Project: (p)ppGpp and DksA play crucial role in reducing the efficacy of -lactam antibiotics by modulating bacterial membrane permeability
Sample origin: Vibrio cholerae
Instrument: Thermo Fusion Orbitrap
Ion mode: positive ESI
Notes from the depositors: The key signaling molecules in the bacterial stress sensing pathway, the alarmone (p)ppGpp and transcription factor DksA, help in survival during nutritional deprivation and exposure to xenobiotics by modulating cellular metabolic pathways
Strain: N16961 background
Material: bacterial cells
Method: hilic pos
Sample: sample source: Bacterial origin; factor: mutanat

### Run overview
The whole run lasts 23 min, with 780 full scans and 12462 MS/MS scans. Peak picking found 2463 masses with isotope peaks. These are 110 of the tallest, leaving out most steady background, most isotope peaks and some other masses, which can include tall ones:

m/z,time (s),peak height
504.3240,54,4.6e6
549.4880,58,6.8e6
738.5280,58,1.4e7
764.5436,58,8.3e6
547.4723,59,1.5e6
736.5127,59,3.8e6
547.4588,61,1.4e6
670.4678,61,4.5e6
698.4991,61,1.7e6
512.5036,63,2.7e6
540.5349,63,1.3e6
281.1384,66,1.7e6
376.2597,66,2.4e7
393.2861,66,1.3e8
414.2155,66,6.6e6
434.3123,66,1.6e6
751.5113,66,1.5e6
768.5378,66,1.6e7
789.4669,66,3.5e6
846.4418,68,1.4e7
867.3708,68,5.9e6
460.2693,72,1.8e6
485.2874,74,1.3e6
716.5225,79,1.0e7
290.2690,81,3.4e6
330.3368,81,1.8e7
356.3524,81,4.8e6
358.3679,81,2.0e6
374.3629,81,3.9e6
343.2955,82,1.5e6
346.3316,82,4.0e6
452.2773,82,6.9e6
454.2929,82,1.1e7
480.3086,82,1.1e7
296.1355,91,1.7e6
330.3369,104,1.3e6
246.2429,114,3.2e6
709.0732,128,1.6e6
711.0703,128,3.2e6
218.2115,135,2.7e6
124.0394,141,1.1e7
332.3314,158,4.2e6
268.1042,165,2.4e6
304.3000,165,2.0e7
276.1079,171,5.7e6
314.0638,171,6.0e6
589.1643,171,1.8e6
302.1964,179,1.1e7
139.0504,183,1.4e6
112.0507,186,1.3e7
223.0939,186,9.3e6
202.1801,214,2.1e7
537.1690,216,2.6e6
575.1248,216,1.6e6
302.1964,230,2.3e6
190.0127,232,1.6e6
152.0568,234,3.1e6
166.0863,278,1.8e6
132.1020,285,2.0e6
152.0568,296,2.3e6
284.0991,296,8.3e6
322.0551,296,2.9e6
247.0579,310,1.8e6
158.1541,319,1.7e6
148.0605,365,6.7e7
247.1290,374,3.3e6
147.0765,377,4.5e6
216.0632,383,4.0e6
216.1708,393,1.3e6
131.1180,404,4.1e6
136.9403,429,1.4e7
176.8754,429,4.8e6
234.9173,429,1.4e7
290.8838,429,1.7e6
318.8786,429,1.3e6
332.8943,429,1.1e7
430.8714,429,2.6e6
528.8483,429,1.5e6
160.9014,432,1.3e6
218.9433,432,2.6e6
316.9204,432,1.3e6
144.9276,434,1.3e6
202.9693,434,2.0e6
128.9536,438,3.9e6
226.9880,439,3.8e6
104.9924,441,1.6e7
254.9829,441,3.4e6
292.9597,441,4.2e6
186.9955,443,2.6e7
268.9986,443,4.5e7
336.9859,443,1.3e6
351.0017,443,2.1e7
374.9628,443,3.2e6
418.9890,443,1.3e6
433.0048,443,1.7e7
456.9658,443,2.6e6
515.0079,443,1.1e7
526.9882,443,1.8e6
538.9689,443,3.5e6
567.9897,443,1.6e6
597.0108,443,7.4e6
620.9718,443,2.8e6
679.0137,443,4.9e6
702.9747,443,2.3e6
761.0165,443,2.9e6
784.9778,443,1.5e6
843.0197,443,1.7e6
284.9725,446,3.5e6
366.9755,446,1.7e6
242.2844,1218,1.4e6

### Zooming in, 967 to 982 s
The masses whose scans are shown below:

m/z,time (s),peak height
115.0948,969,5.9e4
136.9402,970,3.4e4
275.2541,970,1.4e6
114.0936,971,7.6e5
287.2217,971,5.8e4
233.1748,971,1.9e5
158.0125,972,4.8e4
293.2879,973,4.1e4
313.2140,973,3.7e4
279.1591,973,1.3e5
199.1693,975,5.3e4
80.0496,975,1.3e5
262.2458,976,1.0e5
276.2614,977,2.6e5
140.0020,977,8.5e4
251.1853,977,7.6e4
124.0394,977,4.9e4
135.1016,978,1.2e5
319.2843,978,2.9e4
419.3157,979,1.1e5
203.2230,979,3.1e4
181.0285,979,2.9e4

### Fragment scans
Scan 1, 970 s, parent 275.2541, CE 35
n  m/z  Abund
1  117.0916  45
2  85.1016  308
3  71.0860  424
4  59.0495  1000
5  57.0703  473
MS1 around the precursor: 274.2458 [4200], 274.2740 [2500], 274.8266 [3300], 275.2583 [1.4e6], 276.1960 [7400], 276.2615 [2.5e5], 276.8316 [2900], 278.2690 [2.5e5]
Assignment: No annotation.

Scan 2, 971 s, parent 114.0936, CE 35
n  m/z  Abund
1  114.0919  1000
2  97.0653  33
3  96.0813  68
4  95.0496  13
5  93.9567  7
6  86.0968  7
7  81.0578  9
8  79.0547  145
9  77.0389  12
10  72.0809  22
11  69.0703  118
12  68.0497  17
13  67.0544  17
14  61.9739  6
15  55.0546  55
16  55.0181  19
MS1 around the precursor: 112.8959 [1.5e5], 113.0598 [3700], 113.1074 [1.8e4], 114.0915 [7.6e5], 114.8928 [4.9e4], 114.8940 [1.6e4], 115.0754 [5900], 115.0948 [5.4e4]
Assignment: Assigned product ions: 79.0547 C6H7+, 69.0703 C5H9+. Likely formula C6H11NO ([M+H]+, ion C6H12NO+).

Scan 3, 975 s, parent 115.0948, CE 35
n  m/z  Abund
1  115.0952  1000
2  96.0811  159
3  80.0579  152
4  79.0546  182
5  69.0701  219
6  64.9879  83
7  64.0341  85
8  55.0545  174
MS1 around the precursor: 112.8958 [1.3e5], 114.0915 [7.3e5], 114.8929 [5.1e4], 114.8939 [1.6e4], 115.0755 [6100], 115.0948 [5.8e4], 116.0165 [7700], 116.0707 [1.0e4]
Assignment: Precursor loses H2O + NH3 to 80.0579. [M+H]+ of C6H11NO; best candidate, uncertain: Caprolactam, OC1=NCCCCC1. What was isolated is the M+1 isotope of that ion. The spectrum may be mixed.

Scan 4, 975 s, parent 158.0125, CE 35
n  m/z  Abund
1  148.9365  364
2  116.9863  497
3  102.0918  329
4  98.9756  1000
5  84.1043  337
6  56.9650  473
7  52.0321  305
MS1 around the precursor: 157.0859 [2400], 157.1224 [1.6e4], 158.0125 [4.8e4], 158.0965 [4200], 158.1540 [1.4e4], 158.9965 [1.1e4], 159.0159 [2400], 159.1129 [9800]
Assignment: Likely inorganic or metal-containing ion.

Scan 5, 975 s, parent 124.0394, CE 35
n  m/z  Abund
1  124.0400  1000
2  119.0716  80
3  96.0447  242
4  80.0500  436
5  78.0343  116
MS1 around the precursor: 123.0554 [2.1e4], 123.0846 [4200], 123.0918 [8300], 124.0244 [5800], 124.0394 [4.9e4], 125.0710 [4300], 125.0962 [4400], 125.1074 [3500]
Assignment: Precursor loses CO to 96.0447, CO2 to 80.0500, CH2O2 to 78.0343. [M+H]+ of C6H5NO2; best candidate, uncertain: nicotinic acid, O=C(O)c1cccnc1. Likely class: Pyridines and derivatives.
Structure candidates for C6H5NO2 [M+H]+, most likely first: nicotinic acid, O=C(O)c1cccnc1, p=51%; Isonicotinic acid, O=C(O)c1ccncc1, p=14%; other, p=35%

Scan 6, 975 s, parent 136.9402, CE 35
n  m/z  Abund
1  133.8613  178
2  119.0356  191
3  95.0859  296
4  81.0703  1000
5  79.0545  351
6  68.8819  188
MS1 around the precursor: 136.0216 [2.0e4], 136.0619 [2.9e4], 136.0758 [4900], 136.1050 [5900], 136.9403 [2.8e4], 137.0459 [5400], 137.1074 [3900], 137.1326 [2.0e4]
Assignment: No annotation. The spectrum may be mixed.

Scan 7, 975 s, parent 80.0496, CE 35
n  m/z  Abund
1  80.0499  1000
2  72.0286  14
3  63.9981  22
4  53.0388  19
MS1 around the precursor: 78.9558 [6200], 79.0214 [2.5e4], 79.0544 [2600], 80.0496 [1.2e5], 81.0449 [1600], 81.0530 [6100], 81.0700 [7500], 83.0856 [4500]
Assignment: Precursor loses HCN to 53.0388. Ion formula probably C5H6N+. Possibly formed in the source.

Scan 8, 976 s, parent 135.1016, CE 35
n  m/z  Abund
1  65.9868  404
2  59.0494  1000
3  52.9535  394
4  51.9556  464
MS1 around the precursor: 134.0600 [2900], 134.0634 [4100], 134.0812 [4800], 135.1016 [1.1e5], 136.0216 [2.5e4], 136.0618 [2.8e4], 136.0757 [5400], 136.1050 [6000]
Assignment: Likely formula C6H14O3 ([M+H]+, ion C6H15O3+). Some main peaks are unassigned, so the spectrum may be mixed.

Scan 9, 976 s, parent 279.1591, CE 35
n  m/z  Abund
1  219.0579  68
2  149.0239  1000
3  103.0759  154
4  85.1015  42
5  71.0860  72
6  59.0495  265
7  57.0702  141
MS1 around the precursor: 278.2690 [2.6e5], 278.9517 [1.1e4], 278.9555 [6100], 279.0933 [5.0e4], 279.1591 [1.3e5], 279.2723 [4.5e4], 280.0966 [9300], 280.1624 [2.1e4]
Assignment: Likely formula C16H22O4 ([M+H]+, ion C16H23O4+). Likely class: Benzene and substituted derivatives.
Structure candidates for C16H22O4 [M+H]+, most likely first: Octyl hydrogen phthalate, CCCCCCCCOC(=O)c1ccccc1C(=O)O, p=16%; Dibutyl phthalate, CCCCOC(=O)c1ccccc1C(=O)OCCCC, p=7%; Diisobutyl phthalate, CC(C)COC(=O)c1ccccc1C(=O)OCC(C)C, p=6%; other, p=71%

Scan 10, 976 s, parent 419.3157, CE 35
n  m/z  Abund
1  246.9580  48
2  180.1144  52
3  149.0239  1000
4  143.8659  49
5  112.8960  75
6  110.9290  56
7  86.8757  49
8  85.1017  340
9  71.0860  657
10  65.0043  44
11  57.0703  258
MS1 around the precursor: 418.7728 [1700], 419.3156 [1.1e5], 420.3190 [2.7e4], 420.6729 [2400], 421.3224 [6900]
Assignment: Tentative formulas, best first: C26H43O4+ 0.84. Top candidate: [M+H]+ of C26H42O4. Assuming C26H43O4+: assigned product ions: 149.0239 C8H5O3+, 85.1017 C6H13+, 71.0860 C5H11+, 57.0703 C4H9+. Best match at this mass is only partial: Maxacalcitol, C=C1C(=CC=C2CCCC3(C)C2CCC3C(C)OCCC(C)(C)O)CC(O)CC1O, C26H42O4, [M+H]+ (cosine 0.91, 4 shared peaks).

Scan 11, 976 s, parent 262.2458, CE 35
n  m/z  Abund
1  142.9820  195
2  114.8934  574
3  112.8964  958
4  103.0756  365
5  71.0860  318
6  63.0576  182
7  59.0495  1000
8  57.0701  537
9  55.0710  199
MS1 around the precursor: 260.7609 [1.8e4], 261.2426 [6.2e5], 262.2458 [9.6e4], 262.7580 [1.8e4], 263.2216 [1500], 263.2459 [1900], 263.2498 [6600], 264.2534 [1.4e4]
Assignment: Likely formula C15H32O3 ([M+H]+, ion C15H33O3+). Likely class: Organooxygen compounds. What was isolated is the M+1 isotope of that ion.

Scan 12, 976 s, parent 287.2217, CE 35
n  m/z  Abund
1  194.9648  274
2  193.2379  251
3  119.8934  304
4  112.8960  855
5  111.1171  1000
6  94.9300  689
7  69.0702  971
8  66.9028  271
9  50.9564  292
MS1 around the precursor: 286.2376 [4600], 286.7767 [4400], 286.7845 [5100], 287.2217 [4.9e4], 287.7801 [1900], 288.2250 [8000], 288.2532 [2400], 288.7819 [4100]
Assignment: [M+H]+ of C16H30O4, probably 2,2,4-Trimethyl-1,3-pentadienol diisobutyrate, CC(C)C(=O)OCC(C)(C)C(OC(=O)C(C)C)C(C)C. Some main peaks are unassigned, so the spectrum may be mixed.

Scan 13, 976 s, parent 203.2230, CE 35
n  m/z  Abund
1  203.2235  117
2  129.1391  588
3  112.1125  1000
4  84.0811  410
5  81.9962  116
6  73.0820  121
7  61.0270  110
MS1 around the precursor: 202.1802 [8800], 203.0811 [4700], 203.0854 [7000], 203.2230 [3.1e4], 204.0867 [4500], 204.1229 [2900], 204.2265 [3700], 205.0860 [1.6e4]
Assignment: Ion formula C10H27N4+; adduct and structure open. A better scan would help confirm this. Some main peaks are unassigned, so the spectrum may be mixed.

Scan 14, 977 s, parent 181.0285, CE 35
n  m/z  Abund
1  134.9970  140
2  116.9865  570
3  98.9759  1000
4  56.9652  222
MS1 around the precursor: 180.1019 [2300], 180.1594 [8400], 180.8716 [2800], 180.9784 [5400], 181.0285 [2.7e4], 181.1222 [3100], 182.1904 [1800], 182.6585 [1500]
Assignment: Likely inorganic or metal-containing ion.

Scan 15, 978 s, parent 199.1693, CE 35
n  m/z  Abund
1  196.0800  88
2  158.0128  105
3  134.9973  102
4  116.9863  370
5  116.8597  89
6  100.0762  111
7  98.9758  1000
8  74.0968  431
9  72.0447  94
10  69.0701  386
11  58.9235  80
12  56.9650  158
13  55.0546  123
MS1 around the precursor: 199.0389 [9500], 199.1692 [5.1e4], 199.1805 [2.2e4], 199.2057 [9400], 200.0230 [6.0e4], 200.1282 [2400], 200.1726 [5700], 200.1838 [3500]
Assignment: Ion formula probably C12H23O2+. Some main peaks are unassigned, so the spectrum may be mixed.

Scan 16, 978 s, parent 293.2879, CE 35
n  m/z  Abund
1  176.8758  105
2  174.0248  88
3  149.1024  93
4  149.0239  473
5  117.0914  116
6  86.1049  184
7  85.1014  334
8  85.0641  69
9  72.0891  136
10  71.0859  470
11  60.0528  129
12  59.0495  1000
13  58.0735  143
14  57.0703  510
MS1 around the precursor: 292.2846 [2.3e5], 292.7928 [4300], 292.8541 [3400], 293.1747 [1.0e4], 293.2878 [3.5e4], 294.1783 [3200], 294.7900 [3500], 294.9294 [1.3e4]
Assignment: Likely formula C16H34O3 ([M+NH4]+, ion C16H38NO3+). What was isolated is the M+1 isotope of that ion.

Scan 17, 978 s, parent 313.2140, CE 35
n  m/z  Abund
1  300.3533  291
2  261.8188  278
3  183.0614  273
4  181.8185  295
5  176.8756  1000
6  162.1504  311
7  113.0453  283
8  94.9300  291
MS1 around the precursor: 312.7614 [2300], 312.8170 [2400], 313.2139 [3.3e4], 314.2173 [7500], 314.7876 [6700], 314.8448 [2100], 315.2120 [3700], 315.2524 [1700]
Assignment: Ion formula C16H34KO3+; adduct and structure open. This ion alone may not settle the call. Some main peaks are unassigned, so the spectrum may be mixed.

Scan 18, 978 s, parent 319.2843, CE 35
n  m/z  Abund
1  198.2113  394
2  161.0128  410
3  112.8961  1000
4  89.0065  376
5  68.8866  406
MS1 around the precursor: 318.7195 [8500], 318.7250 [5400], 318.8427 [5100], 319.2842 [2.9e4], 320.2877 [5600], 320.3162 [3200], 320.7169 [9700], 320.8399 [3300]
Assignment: Ion formula probably C18H39O4+. This ion alone may not settle the call. Some main peaks are unassigned, so the spectrum may be mixed.

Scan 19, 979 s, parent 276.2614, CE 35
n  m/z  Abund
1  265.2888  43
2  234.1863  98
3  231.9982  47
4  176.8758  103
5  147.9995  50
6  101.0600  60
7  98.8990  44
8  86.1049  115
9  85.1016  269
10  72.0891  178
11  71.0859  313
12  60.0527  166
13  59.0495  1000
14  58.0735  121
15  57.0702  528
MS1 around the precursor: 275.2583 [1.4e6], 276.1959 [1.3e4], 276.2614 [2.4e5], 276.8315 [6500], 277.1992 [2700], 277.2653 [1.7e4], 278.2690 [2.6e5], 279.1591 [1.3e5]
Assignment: Likely formula C16H34O3 ([M+H]+, ion C16H35O3+). What was isolated is the M+1 isotope of that ion.

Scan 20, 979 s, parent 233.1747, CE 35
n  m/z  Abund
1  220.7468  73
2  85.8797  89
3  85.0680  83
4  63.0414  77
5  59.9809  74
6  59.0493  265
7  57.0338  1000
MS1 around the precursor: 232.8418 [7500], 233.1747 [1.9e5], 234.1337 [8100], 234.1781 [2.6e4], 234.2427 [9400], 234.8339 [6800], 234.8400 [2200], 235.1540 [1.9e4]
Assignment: Ion formula probably C12H25O4+.
Structure candidates, most likely first: Tetrapropylene glycol, CC(O)COC(C)COC(C)COC(C)CO as [M+H-H2O]+, p=10%; 2-(3,3-diethoxypropoxy)oxane, CCOC(CCOC1CCCCO1)OCC as [M+H]+, p=5%; 3-[3-(3-prop-2-enoxypropoxy)propoxy]propan-1-ol, C=CCOCCCOCCCOCCCO as [M+H]+, p=3%; other, p=82%

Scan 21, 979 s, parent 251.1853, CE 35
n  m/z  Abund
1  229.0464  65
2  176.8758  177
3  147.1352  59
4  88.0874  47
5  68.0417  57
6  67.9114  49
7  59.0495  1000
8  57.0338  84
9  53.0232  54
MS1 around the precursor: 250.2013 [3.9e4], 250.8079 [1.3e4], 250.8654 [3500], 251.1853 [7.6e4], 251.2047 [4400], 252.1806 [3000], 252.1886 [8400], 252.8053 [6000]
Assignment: [M+H]+ of C12H26O5; best candidate, uncertain: Tetrapropylene glycol, CC(O)COC(C)COC(C)COC(C)CO. A better scan would help confirm this.
Structure candidates for C12H26O5 [M+H]+, most likely first: Tetrapropylene glycol, CC(O)COC(C)COC(C)COC(C)CO, p=59%; CC(O)COC(C)COCC(C)OCC(C)O, p=3%; other, p=38%

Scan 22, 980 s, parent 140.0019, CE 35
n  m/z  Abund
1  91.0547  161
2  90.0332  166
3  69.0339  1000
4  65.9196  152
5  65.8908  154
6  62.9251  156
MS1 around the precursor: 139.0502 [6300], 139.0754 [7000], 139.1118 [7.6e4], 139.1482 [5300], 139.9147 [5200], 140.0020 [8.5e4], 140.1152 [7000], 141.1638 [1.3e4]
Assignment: Unassigned.

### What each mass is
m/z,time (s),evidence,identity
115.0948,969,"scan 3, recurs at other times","perhaps an isotope peak of C6H12NO+ (perhaps background, or a peak's tail)"
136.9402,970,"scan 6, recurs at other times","unknown (perhaps background, or a peak's tail)"
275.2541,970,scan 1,unknown
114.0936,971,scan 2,probably C6H11NO [M+H]+
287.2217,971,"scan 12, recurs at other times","likely 2,2,4-Trimethyl-1,3-pentadienol diisobutyrate, C16H30O4 [M+H]+ (the spectrum may be mixed), usually a lab contaminant (perhaps background, or a peak's tail)"
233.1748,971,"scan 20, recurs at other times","tentatively C12H25O4+ (perhaps background, or a peak's tail)"
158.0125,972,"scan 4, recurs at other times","probably an inorganic or metal-containing ion (perhaps background, or a peak's tail)"
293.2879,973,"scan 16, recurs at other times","perhaps an isotope peak of C16H38NO3+ (perhaps background, or a peak's tail)"
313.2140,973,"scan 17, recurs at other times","probably C16H34KO3+ (the spectrum may be mixed) (perhaps background, or a peak's tail)"
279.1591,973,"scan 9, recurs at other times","probably C16H22O4 [M+H]+ (perhaps background, or a peak's tail)"
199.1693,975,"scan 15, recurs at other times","tentatively C12H23O2+ (the spectrum may be mixed) (perhaps background, or a peak's tail)"
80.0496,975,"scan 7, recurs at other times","tentatively C5H6N+ (perhaps background, or a peak's tail)"
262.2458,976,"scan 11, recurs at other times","perhaps an isotope peak of C15H33O3+ (perhaps background, or a peak's tail)"
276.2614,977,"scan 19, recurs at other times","perhaps an isotope peak of C16H35O3+ (perhaps background, or a peak's tail)"
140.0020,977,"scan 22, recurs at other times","unknown (perhaps background, or a peak's tail)"
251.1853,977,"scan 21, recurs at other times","tentatively Tetrapropylene glycol, C12H26O5 [M+H]+, usually a lab contaminant (perhaps background, or a peak's tail)"
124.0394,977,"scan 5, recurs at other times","tentatively nicotinic acid, C6H5NO2 [M+H]+ (perhaps background, or a peak's tail)"
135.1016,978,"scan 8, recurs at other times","probably C6H14O3 [M+H]+ (the spectrum may be mixed) (perhaps background, or a peak's tail)"
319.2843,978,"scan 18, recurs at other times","tentatively C18H39O4+ (the spectrum may be mixed) (perhaps background, or a peak's tail)"
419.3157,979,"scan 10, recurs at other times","unknown (perhaps background, or a peak's tail)"
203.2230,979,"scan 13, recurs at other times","probably C10H27N4+ (the spectrum may be mixed) (perhaps background, or a peak's tail)"
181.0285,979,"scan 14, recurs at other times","probably an inorganic or metal-containing ion (perhaps background, or a peak's tail)"